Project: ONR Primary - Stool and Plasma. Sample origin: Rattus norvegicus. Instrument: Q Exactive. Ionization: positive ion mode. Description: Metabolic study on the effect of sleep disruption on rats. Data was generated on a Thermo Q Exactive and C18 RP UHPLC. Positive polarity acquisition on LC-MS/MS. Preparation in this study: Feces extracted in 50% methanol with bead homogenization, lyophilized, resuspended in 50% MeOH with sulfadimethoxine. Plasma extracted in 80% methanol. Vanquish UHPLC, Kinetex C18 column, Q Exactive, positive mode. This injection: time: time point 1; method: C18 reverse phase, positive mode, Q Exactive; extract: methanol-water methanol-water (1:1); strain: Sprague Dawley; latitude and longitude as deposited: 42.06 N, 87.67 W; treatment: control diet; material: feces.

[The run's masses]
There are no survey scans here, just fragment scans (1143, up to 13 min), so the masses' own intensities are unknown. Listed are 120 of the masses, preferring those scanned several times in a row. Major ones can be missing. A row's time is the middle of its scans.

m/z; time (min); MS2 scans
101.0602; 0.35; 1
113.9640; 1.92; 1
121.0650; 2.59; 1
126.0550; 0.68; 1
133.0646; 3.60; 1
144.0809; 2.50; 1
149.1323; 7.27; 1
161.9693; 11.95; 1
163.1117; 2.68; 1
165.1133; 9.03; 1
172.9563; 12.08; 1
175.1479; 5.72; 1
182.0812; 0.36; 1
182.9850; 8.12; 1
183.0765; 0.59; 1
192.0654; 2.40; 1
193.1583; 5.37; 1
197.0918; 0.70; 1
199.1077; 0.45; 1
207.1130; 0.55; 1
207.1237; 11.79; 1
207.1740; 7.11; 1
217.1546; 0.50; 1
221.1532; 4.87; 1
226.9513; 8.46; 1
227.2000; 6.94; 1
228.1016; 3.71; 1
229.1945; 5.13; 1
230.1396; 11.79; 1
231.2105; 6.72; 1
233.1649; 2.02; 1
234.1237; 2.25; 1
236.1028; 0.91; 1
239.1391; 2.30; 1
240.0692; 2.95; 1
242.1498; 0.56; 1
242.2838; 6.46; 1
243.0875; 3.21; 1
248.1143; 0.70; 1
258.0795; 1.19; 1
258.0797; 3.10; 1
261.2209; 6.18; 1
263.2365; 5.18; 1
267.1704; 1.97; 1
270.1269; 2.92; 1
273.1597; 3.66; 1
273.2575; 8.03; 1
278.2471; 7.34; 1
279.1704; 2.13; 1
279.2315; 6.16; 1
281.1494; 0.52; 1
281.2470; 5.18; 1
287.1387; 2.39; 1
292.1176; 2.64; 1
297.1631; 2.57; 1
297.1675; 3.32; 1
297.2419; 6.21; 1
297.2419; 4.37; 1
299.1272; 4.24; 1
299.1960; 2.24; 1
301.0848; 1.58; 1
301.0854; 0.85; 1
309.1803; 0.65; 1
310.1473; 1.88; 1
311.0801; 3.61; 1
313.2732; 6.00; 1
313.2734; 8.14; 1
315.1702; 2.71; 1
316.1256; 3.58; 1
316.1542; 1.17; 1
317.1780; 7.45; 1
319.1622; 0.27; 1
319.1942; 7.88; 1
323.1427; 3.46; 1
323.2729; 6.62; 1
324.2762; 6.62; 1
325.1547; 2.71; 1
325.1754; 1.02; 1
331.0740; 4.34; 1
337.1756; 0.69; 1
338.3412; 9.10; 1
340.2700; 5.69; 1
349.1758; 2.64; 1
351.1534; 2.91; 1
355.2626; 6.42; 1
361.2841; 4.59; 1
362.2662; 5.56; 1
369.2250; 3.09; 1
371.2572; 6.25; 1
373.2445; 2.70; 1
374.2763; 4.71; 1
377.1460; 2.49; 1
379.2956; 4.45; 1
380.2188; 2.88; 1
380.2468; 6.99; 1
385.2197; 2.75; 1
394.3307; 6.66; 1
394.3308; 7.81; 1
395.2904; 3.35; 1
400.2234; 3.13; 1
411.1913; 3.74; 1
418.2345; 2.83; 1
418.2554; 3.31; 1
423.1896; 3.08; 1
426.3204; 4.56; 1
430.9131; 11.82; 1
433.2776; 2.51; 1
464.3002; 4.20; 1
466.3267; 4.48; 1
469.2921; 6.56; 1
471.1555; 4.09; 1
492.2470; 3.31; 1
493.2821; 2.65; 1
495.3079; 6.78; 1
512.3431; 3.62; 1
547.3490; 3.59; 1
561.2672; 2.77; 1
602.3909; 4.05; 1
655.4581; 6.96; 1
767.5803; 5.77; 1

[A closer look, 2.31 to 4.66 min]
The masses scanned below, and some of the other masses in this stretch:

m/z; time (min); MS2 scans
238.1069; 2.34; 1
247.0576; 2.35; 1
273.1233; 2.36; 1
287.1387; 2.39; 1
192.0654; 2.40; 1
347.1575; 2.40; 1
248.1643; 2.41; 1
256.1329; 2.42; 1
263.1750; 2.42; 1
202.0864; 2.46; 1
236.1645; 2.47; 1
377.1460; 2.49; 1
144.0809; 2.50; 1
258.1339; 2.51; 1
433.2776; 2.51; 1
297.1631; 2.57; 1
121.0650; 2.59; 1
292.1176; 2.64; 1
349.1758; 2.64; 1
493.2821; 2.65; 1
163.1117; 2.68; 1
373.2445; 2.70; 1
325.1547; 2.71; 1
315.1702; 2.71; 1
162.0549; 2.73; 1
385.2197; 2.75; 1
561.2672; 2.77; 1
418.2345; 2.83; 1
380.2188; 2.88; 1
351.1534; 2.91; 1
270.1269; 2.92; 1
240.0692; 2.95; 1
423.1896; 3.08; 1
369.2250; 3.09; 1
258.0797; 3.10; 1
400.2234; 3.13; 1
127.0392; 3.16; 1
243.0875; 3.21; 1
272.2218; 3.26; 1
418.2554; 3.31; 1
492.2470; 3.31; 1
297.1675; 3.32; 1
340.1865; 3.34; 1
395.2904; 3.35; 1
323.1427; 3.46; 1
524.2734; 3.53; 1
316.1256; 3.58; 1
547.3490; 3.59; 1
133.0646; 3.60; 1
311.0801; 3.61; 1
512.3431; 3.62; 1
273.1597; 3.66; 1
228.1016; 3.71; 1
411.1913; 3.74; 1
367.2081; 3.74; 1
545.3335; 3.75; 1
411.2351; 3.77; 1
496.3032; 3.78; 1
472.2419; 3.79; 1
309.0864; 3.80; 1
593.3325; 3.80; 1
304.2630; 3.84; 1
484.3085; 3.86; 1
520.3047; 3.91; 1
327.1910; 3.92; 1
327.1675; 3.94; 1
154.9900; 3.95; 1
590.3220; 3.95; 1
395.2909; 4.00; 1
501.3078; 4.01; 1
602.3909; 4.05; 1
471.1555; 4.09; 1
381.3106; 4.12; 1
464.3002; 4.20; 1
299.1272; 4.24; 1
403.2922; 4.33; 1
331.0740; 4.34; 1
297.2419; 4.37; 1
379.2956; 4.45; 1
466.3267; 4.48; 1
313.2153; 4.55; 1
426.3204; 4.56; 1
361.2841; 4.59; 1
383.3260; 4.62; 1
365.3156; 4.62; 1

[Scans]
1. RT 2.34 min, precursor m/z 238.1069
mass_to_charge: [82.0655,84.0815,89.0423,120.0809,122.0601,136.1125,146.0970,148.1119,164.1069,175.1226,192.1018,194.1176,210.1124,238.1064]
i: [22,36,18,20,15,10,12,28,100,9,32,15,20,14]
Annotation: Ion C12H16NO4+, likely [M+H]+ of C12H15NO4; structure open. Confidence 0.74.
Peak formulas, by exact mass: 82.0655 = C5H8N+; 84.0815 = C5H10N+; 120.0809 = C8H10N+; 122.0601 = C7H8NO+; 136.1125 = C9H14N+; 146.0970 = C10H12N+ (C2H4O4 lost); 148.1119 = C10H14N+ (C2H2O4 lost); 164.1069 = C10H14NO+ (C2H2O3 lost); 192.1018 = C11H14NO2+ (CH2O2 lost); 194.1176 = C11H16NO2+ (CO2 lost); 210.1124 = C11H16NO3+ (CO lost); 238.1064 = C12H16NO4+ (precursor)

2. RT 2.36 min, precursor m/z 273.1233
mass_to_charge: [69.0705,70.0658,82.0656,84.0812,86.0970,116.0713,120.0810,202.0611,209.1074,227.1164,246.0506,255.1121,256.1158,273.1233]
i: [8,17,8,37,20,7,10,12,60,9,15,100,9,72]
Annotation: The ion is C15H17N2O3+. Confidence 0.97.
Peak formulas, by exact mass: 69.0705 = C5H9+; 70.0658 = C4H8N+; 82.0656 = C5H8N+; 84.0812 = C5H10N+; 86.0970 = C5H12N+; 116.0713 = C5H10NO2+; 120.0810 = C8H10N+; 209.1074 = C14H13N2+ (CH2O2 + H2O lost); 255.1121 = C15H15N2O2+ (H2O lost); 273.1233 = C15H17N2O3+ (precursor)

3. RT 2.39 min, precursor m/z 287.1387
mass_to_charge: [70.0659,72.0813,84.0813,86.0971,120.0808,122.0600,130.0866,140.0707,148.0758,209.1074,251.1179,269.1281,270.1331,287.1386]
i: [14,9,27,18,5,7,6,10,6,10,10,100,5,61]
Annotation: Ion formula probably C16H19N2O3+. Possibly formed in the source. Confidence 0.62.
Peak formulas, by exact mass: 70.0659 = C4H8N+; 72.0813 = C4H10N+; 84.0813 = C5H10N+; 86.0971 = C5H12N+; 120.0808 = C8H10N+; 122.0600 = C7H8NO+; 130.0866 = C6H12NO2+; 140.0707 = C7H10NO2+; 148.0758 = C9H10NO+; 209.1074 = C14H13N2+ (C2H6O3 lost); 251.1179 = C16H15N2O+ (2 H2O lost); 269.1281 = C16H17N2O2+ (H2O lost); 287.1386 = C16H19N2O3+ (precursor)

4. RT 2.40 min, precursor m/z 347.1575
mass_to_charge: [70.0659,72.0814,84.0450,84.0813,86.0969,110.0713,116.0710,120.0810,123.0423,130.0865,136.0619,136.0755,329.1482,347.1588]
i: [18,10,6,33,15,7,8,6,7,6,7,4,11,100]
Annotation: The ion is C16H24N2NaO5+. Another ion of the same compound would help confirm this. Confidence 0.91.
Peak formulas, by exact mass: 70.0659 = C4H8N+; 72.0814 = C4H10N+; 84.0450 = C4H6NO+; 84.0813 = C5H10N+; 86.0969 = C5H12N+; 116.0710 = C5H10NO2+; 120.0810 = C8H10N+; 123.0423 = C5H8NaO2+; 130.0865 = C6H12NO2+; 136.0755 = C8H10NO+; 329.1482 = C16H22N2NaO4+ (H2O lost); 347.1588 = C16H24N2NaO5+ (precursor)

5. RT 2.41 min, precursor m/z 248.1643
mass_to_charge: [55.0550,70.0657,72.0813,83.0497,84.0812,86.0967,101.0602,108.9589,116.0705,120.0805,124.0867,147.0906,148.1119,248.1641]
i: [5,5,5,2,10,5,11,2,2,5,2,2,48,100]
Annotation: The ion is C15H22NO2+. Confidence 1.00.
Peak formulas, by exact mass: 55.0550 = C4H7+; 70.0657 = C4H8N+; 72.0813 = C4H10N+; 83.0497 = C5H7O+; 84.0812 = C5H10N+; 86.0967 = C5H12N+; 101.0602 = C5H9O2+; 116.0705 = C5H10NO2+; 120.0805 = C8H10N+; 148.1119 = C10H14N+; 248.1641 = C15H22NO2+ (precursor)

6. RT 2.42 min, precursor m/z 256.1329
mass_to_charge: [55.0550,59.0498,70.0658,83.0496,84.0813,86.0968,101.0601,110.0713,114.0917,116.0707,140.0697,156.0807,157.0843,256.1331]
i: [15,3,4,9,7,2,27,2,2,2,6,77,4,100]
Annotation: Ion C16H18NO2+, likely [M]+ of C16H18NO2; structure open. Confidence 0.93. Class: Pyridines and derivatives.
Chance of each structure for C16H18NO2 [M]+: 18% O=C(O)CCCC[n+]1ccc(-c2ccccc2)cc1 (in silico); 3% O=C(O)CCCC[n+]1cccc(-c2ccccc2)c1 (in silico); 79% other
Peak formulas, by exact mass: 55.0550 = C4H7+; 70.0658 = C4H8N+; 83.0496 = C5H7O+; 84.0813 = C5H10N+; 101.0601 = C5H9O2+; 156.0807 = C11H10N+; 256.1331 = C16H18NO2+ (precursor)

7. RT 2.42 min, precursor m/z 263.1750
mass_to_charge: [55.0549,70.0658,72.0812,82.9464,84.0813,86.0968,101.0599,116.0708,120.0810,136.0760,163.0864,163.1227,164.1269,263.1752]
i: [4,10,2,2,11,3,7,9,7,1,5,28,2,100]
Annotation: The ion is C15H23N2O2+. Confidence 0.96.
Chance of each structure: 10% CN1CCCC1c1ccc[n+](CCCCC(=O)O)c1 as [M]+ (in silico); 5% 5-hydroxy-1-(4-phenylpiperazin-1-yl)pentan-1-one, O=C(CCCCO)N1CCN(c2ccccc2)CC1 as [M+H]+; 3% O=C(CCCCO)N1CCCCC1c1cccnc1 as [M+H]+ (in silico); 82% other
Peak formulas, by exact mass: 55.0549 = C4H7+; 70.0658 = C4H8N+; 72.0812 = C4H10N+; 84.0813 = C5H10N+; 86.0968 = C5H12N+; 101.0599 = C5H9O2+; 116.0708 = C5H10NO2+; 120.0810 = C8H10N+; 136.0760 = C8H10NO+; 163.0864 = C9H11N2O+; 163.1227 = C10H15N2+; 263.1752 = C15H23N2O2+ (precursor)

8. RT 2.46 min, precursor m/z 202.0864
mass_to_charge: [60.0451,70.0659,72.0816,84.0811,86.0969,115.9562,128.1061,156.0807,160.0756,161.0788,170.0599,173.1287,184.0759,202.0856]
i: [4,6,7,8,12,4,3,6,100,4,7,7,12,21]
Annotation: The ion is C12H12NO2+. Confidence 0.99.
Peak formulas, by exact mass: 60.0451 = C2H6NO+; 70.0659 = C4H8N+; 156.0807 = C11H10N+ (CH2O2 lost); 160.0756 = C10H10NO+ (C2H2O lost); 170.0599 = C11H8NO+ (CH4O lost); 184.0759 = C12H10NO+ (H2O lost); 202.0856 = C12H12NO2+ (precursor)

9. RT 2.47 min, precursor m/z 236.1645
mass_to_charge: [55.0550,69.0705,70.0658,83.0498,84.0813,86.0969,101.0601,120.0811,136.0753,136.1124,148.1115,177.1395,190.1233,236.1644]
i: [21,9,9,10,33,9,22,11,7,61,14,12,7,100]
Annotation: The ion is C14H22NO2+. Confidence 0.99.
Peak formulas, by exact mass: 55.0550 = C4H7+; 69.0705 = C5H9+; 70.0658 = C4H8N+; 83.0498 = C5H7O+; 84.0813 = C5H10N+; 86.0969 = C5H12N+; 101.0601 = C5H9O2+; 120.0811 = C8H10N+; 136.0753 = C8H10NO+; 136.1124 = C9H14N+; 148.1115 = C10H14N+ (C4H8O2 lost); 190.1233 = C12H16NO+ (C2H6O lost); 236.1644 = C14H22NO2+ (precursor)

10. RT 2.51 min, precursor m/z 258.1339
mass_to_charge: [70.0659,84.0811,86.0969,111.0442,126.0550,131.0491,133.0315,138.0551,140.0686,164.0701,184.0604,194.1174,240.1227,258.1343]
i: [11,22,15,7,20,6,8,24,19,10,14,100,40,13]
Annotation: Ion formula probably C12H20NO5+. Another ion of the same compound would help confirm this. Confidence 0.83.
Peak formulas, by exact mass: 70.0659 = C4H8N+; 84.0811 = C5H10N+; 86.0969 = C5H12N+; 111.0442 = C6H7O2+; 126.0550 = C6H8NO2+; 131.0491 = C9H7O+; 138.0551 = C7H8NO2+; 164.0701 = C9H10NO2+; 184.0604 = C8H10NO4+ (C4H10O lost); 194.1174 = C11H16NO2+ (CH2O2 + H2O lost); 240.1227 = C12H18NO4+ (H2O lost); 258.1343 = C12H20NO5+ (precursor)

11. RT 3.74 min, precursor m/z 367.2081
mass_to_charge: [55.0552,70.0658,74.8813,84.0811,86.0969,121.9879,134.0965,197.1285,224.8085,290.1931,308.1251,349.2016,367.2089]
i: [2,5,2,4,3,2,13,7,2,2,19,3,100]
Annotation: Low-mass fragments fit 134.0965 C9H12N+, 86.0969 C5H12N+, 84.0811 C5H10N+, 70.0658 C4H8N+.

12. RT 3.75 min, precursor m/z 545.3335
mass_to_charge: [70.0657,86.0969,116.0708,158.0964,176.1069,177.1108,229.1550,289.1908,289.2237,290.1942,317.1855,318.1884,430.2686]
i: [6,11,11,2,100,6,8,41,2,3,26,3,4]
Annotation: Ion C29H45N4O6+, likely [M+H]+ of C29H44N4O6; structure open. Confidence 0.79.
Peak formulas, by exact mass: 70.0657 = C4H8N+; 86.0969 = C5H12N+; 116.0708 = C5H10NO2+; 176.1069 = C11H14NO+; 229.1550 = C11H21N2O3+; 289.1908 = C17H25N2O2+; 317.1855 = C18H25N2O3+

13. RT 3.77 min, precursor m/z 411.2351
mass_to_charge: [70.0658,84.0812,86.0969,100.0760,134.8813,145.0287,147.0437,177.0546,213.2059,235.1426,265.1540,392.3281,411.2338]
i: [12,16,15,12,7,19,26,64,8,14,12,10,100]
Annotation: Low-mass fragments fit 100.0760 C5H10NO+, 86.0969 C5H12N+, 84.0812 C5H10N+, 70.0658 C4H8N+.

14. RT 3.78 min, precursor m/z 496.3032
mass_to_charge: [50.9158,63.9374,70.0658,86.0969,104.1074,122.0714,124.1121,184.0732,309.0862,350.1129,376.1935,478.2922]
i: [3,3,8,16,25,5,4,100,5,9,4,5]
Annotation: Likely the lipid PC 15:0 (C23H46NO8P, [M+H]+). Confidence 0.79.
Peak formulas, by exact mass: 70.0658 = C4H8N+; 86.0969 = C5H12N+; 104.1074 = C5H14NO+; 184.0732 = C5H15NO4P+; 478.2922 = C23H45NO7P+ (H2O lost)

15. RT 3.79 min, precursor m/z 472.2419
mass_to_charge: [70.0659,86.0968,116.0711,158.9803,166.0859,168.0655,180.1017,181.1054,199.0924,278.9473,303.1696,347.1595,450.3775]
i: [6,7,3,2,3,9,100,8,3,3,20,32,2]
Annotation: Low-mass fragments fit 86.0968 C5H12N+, 70.0659 C4H8N+.

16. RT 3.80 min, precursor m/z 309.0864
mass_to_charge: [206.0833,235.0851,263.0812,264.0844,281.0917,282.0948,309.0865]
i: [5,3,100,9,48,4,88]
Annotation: [M+H]+ of C17H12N2O4, probably Flazin, O=C(O)c1cc2c([nH]c3ccccc32)c(-c2ccc(CO)o2)n1. Confidence 0.75.
Chance of each structure for C17H12N2O4 [M+H]+: 75% Flazin, O=C(O)c1cc2c([nH]c3ccccc32)c(-c2ccc(CO)o2)n1; 25% other
Peak formulas, by exact mass: 263.0812 = C16H11N2O2+ (CH2O2 lost); 281.0917 = C16H13N2O3+ (CO lost); 309.0865 = C17H13N2O4+ (precursor)

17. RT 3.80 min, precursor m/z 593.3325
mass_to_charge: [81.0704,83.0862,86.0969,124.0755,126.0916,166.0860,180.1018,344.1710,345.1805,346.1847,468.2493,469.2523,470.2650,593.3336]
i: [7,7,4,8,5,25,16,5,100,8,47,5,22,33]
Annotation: Tentatively Urobilinogen, CCC1=C(C)C(Cc2[nH]c(Cc3[nH]c(CC4NC(=O)C(C)=C4CC)c(C)c3CCC(=O)O)c(CCC(=O)O)c2C)NC1=O (C33H44N4O6, [M+H]+). Confidence 0.54. Class: Tetrapyrroles and derivatives.
Chance of each structure for C33H44N4O6 [M+H]+: 54% Urobilinogen, CCC1=C(C)C(Cc2[nH]c(Cc3[nH]c(CC4NC(=O)C(C)=C4CC)c(C)c3CCC(=O)O)c(CCC(=O)O)c2C)NC1=O; 46% other
Peak formulas, by exact mass: 81.0704 = C6H9+; 83.0862 = C6H11+; 86.0969 = C5H12N+; 124.0755 = C7H10NO+; 126.0916 = C7H12NO+; 166.0860 = C9H12NO2+; 180.1018 = C10H14NO2+; 345.1805 = C19H25N2O4+; 468.2493 = C26H34N3O5+; 470.2650 = C26H36N3O5+; 593.3336 = C33H45N4O6+ (precursor)

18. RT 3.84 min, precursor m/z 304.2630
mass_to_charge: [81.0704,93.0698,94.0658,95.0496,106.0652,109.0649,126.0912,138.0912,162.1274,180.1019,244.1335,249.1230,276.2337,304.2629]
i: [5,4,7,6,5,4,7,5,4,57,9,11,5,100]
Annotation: Ion formula probably C20H34NO+. A better scan would help confirm this.

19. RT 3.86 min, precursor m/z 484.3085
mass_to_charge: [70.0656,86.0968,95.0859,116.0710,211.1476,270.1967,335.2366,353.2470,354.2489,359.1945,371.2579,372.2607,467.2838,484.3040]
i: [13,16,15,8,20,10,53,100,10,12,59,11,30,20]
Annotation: Precursor loses NH3 to 467.2838. Low-mass fragments fit 116.0710 C5H10NO2+, 95.0859 C7H11+, 86.0968 C5H12N+, 70.0656 C4H8N+.

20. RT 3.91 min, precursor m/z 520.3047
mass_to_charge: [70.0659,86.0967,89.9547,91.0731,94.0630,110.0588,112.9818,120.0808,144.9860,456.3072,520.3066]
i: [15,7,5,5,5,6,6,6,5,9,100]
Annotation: Ion formula probably C27H47NNaO5S+. A better scan would help confirm this. Confidence 0.66.
Peak formulas, by exact mass: 70.0659 = C4H8N+; 86.0967 = C5H12N+; 94.0630 = C4H9NNa+; 110.0588 = C4H9NNaO+; 120.0808 = C8H10N+; 456.3072 = C26H43NNaO4+ (CH4OS lost); 520.3066 = C27H47NNaO5S+ (precursor)

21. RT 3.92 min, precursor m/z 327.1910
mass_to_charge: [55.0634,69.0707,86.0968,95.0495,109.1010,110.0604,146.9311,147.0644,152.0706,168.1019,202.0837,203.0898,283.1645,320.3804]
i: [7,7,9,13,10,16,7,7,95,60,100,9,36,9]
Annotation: Tentative formulas, best first: C16H27N2O5+, score 0.77. The first would be C16H26N2O5 as [M+H]+. If C16H27N2O5+: fragments: 283.1645 C14H23N2O4+, 168.1019 C9H14NO2+, 152.0706 C8H10NO2+, 110.0604 C6H8NO+, 109.1010 C8H13+, 95.0495 C6H7O+, 86.0968 C5H12N+, 69.0707 C5H9+.

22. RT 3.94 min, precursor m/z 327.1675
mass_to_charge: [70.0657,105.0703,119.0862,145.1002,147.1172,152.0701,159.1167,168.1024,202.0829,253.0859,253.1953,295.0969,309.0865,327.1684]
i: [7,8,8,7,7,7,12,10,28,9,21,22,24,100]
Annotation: Ion formula probably C17H24N2NaO3+. A better scan would help confirm this.

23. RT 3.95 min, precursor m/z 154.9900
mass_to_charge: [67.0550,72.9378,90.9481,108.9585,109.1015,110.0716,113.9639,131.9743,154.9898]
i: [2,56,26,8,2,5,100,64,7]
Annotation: Reads as inorganic or metal-containing ion. Confidence 0.80.

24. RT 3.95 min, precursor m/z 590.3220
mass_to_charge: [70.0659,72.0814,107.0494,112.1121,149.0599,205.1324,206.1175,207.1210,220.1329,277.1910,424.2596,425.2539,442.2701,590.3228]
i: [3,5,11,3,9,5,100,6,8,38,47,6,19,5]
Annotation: Ion C34H44N3O6+, likely [M+H]+ of C34H43N3O6; structure open. A better scan would help confirm this. Confidence 0.84.
Chance of each structure for C34H43N3O6 [M+H]+: 16% O=C(CCc1ccc(O)cc1)NCCCCN(CCCNC(=O)CCc1ccc(O)cc1)C(=O)CCc1ccc(O)cc1 (in silico); 84% other
Peak formulas, by exact mass: 72.0814 = C4H10N+; 107.0494 = C7H7O+; 149.0599 = C9H9O2+; 206.1175 = C12H16NO2+; 220.1329 = C13H18NO2+; 277.1910 = C16H25N2O2+; 424.2596 = C25H34N3O3+; 442.2701 = C25H36N3O4+; 590.3228 = C34H44N3O6+ (precursor)

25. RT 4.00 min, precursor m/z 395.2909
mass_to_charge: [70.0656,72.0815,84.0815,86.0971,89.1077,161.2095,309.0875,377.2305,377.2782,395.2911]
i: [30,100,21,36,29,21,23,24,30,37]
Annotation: The ion is C22H39N2O4+. A better scan would help confirm this. Confidence 0.97.
Peak formulas, by exact mass: 70.0656 = C4H8N+; 72.0815 = C4H10N+; 84.0815 = C5H10N+; 86.0971 = C5H12N+; 89.1077 = C4H13N2+; 395.2911 = C22H39N2O4+ (precursor)

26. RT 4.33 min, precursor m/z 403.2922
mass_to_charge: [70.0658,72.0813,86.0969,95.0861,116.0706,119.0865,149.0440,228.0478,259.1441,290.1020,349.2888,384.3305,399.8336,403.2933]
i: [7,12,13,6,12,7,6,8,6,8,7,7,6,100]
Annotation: Ion formula probably C22H40N2NaO3+. Another ion of the same compound would help confirm this. Confidence 0.84.
Peak formulas, by exact mass: 70.0658 = C4H8N+; 72.0813 = C4H10N+; 86.0969 = C5H12N+; 95.0861 = C7H11+; 116.0706 = C5H10NO2+; 119.0865 = C9H11+; 403.2933 = C22H40N2NaO3+ (precursor)

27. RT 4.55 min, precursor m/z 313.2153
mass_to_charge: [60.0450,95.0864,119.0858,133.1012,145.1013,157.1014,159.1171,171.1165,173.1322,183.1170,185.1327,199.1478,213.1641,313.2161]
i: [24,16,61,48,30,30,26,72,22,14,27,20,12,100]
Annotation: Ion formula probably C21H29O2+. Confidence 0.81.
Peak formulas, by exact mass: 95.0864 = C7H11+; 119.0858 = C9H11+; 133.1012 = C10H13+; 145.1013 = C11H13+; 157.1014 = C12H13+; 159.1171 = C12H15+; 171.1165 = C13H15+; 173.1322 = C13H17+; 183.1170 = C14H15+; 185.1327 = C14H17+; 199.1478 = C15H19+; 213.1641 = C16H21+; 313.2161 = C21H29O2+ (precursor)

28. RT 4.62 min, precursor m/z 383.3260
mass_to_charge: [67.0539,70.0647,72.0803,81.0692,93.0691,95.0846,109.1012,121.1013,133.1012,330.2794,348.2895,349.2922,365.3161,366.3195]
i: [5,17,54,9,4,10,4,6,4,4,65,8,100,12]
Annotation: Ion C22H43N2O3+, likely [M+H]+ of C22H42N2O3; structure open. Confidence 0.97.
Peak formulas, by exact mass: 67.0539 = C5H7+; 70.0647 = C4H8N+; 72.0803 = C4H10N+; 81.0692 = C6H9+; 93.0691 = C7H9+; 109.1012 = C8H13+; 121.1013 = C9H13+; 133.1012 = C10H13+; 348.2895 = C22H38NO2+ (H2O + NH3 lost); 365.3161 = C22H41N2O2+ (H2O lost)

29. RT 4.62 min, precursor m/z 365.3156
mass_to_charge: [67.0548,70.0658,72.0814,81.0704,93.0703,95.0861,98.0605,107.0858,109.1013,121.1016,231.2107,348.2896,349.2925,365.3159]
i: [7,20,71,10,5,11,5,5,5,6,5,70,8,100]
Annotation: Appears at about the same time as scan 28, and together they fit one molecule, C22H42N2O3, as [M+H]+ there and [M+H-H2O]+ here. That would make the ion C22H41N2O2+.
Peak formulas, by exact mass: 67.0548 = C5H7+; 70.0658 = C4H8N+; 72.0814 = C4H10N+; 81.0704 = C6H9+; 93.0703 = C7H9+; 95.0861 = C7H11+; 98.0605 = C5H8NO+; 107.0858 = C8H11+; 109.1013 = C8H13+; 121.1016 = C9H13+; 231.2107 = C17H27+; 348.2896 = C22H38NO2+ (NH3 lost); 365.3159 = C22H41N2O2+ (precursor)

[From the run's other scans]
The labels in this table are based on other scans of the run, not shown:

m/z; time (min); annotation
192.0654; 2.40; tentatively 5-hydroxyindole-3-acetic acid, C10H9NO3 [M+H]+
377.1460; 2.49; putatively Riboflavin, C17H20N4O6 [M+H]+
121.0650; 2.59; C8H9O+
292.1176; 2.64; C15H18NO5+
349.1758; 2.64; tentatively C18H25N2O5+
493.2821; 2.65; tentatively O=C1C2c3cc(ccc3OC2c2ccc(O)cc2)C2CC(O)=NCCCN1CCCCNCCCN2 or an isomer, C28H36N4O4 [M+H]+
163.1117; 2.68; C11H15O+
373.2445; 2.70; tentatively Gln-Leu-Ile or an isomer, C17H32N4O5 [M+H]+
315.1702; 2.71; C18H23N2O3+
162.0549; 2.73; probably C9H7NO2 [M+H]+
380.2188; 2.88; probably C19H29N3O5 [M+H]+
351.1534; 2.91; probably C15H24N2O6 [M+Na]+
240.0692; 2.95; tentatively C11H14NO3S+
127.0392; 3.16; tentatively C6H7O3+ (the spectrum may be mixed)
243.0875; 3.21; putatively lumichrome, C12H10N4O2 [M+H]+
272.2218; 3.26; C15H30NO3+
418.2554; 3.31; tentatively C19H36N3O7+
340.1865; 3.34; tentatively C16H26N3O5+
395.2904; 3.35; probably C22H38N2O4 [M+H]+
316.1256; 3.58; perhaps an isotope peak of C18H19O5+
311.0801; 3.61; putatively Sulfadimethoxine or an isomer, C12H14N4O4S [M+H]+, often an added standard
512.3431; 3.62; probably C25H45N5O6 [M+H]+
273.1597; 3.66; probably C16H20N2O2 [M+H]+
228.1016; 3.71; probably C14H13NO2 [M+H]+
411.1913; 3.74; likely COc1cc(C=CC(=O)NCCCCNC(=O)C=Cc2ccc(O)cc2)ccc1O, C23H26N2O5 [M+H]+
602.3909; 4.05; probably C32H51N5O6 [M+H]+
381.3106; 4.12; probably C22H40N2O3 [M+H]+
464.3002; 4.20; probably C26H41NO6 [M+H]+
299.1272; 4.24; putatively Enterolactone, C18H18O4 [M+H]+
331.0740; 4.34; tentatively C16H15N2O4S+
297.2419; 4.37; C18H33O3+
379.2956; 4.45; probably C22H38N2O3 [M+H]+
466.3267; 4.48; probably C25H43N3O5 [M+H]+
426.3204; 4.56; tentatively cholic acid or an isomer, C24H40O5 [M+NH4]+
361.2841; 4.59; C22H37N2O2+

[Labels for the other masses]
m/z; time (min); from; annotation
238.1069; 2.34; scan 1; probably C12H15NO4 [M+H]+
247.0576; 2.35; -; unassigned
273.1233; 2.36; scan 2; C15H17N2O3+
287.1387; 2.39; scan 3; tentatively C16H19N2O3+
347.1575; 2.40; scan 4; probably C16H24N2NaO5+
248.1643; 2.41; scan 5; C15H22NO2+
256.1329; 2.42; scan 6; probably C16H18NO2 [M]+
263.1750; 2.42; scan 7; C15H23N2O2+
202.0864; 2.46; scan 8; C12H12NO2+
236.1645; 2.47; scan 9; C14H22NO2+
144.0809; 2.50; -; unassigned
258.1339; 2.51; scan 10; tentatively C12H20NO5+
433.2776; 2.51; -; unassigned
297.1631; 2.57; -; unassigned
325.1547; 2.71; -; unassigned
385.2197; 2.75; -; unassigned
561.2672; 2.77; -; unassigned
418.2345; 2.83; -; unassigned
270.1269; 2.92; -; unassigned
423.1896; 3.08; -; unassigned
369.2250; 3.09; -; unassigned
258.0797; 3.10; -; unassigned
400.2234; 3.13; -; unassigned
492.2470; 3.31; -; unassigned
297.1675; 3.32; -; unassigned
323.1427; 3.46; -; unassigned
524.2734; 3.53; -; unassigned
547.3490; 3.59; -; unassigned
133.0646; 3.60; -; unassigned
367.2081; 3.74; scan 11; unassigned
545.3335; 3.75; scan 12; probably C29H44N4O6 [M+H]+
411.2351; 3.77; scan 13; unassigned
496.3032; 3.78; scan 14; likely PC 15:0, C23H46NO8P [M+H]+
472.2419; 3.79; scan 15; unassigned
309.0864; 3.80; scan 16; likely Flazin, C17H12N2O4 [M+H]+
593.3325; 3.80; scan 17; tentatively Urobilinogen, C33H44N4O6 [M+H]+
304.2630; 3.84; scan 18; tentatively C20H34NO+
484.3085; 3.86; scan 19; unassigned
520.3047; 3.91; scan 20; tentatively C27H47NNaO5S+
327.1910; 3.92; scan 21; unassigned
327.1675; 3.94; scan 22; tentatively C17H24N2NaO3+
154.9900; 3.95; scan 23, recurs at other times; probably an inorganic or metal-containing ion (perhaps background, or a peak's tail)
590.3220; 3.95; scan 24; probably C34H43N3O6 [M+H]+
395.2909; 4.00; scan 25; probably C22H39N2O4+
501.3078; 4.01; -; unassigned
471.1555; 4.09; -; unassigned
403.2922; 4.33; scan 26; tentatively C22H40N2NaO3+
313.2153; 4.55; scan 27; tentatively C21H29O2+
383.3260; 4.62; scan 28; probably C22H42N2O3 [M+H]+
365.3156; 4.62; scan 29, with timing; probably [M+H-H2O]+ of the molecule that gives 383.3260 (C22H42N2O3)

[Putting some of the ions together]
- At 4.62 min, 2 masses probably come from one molecule, C22H42N2O3: 383.3260 [M+H]+ and 365.3156 [M+H-H2O]+.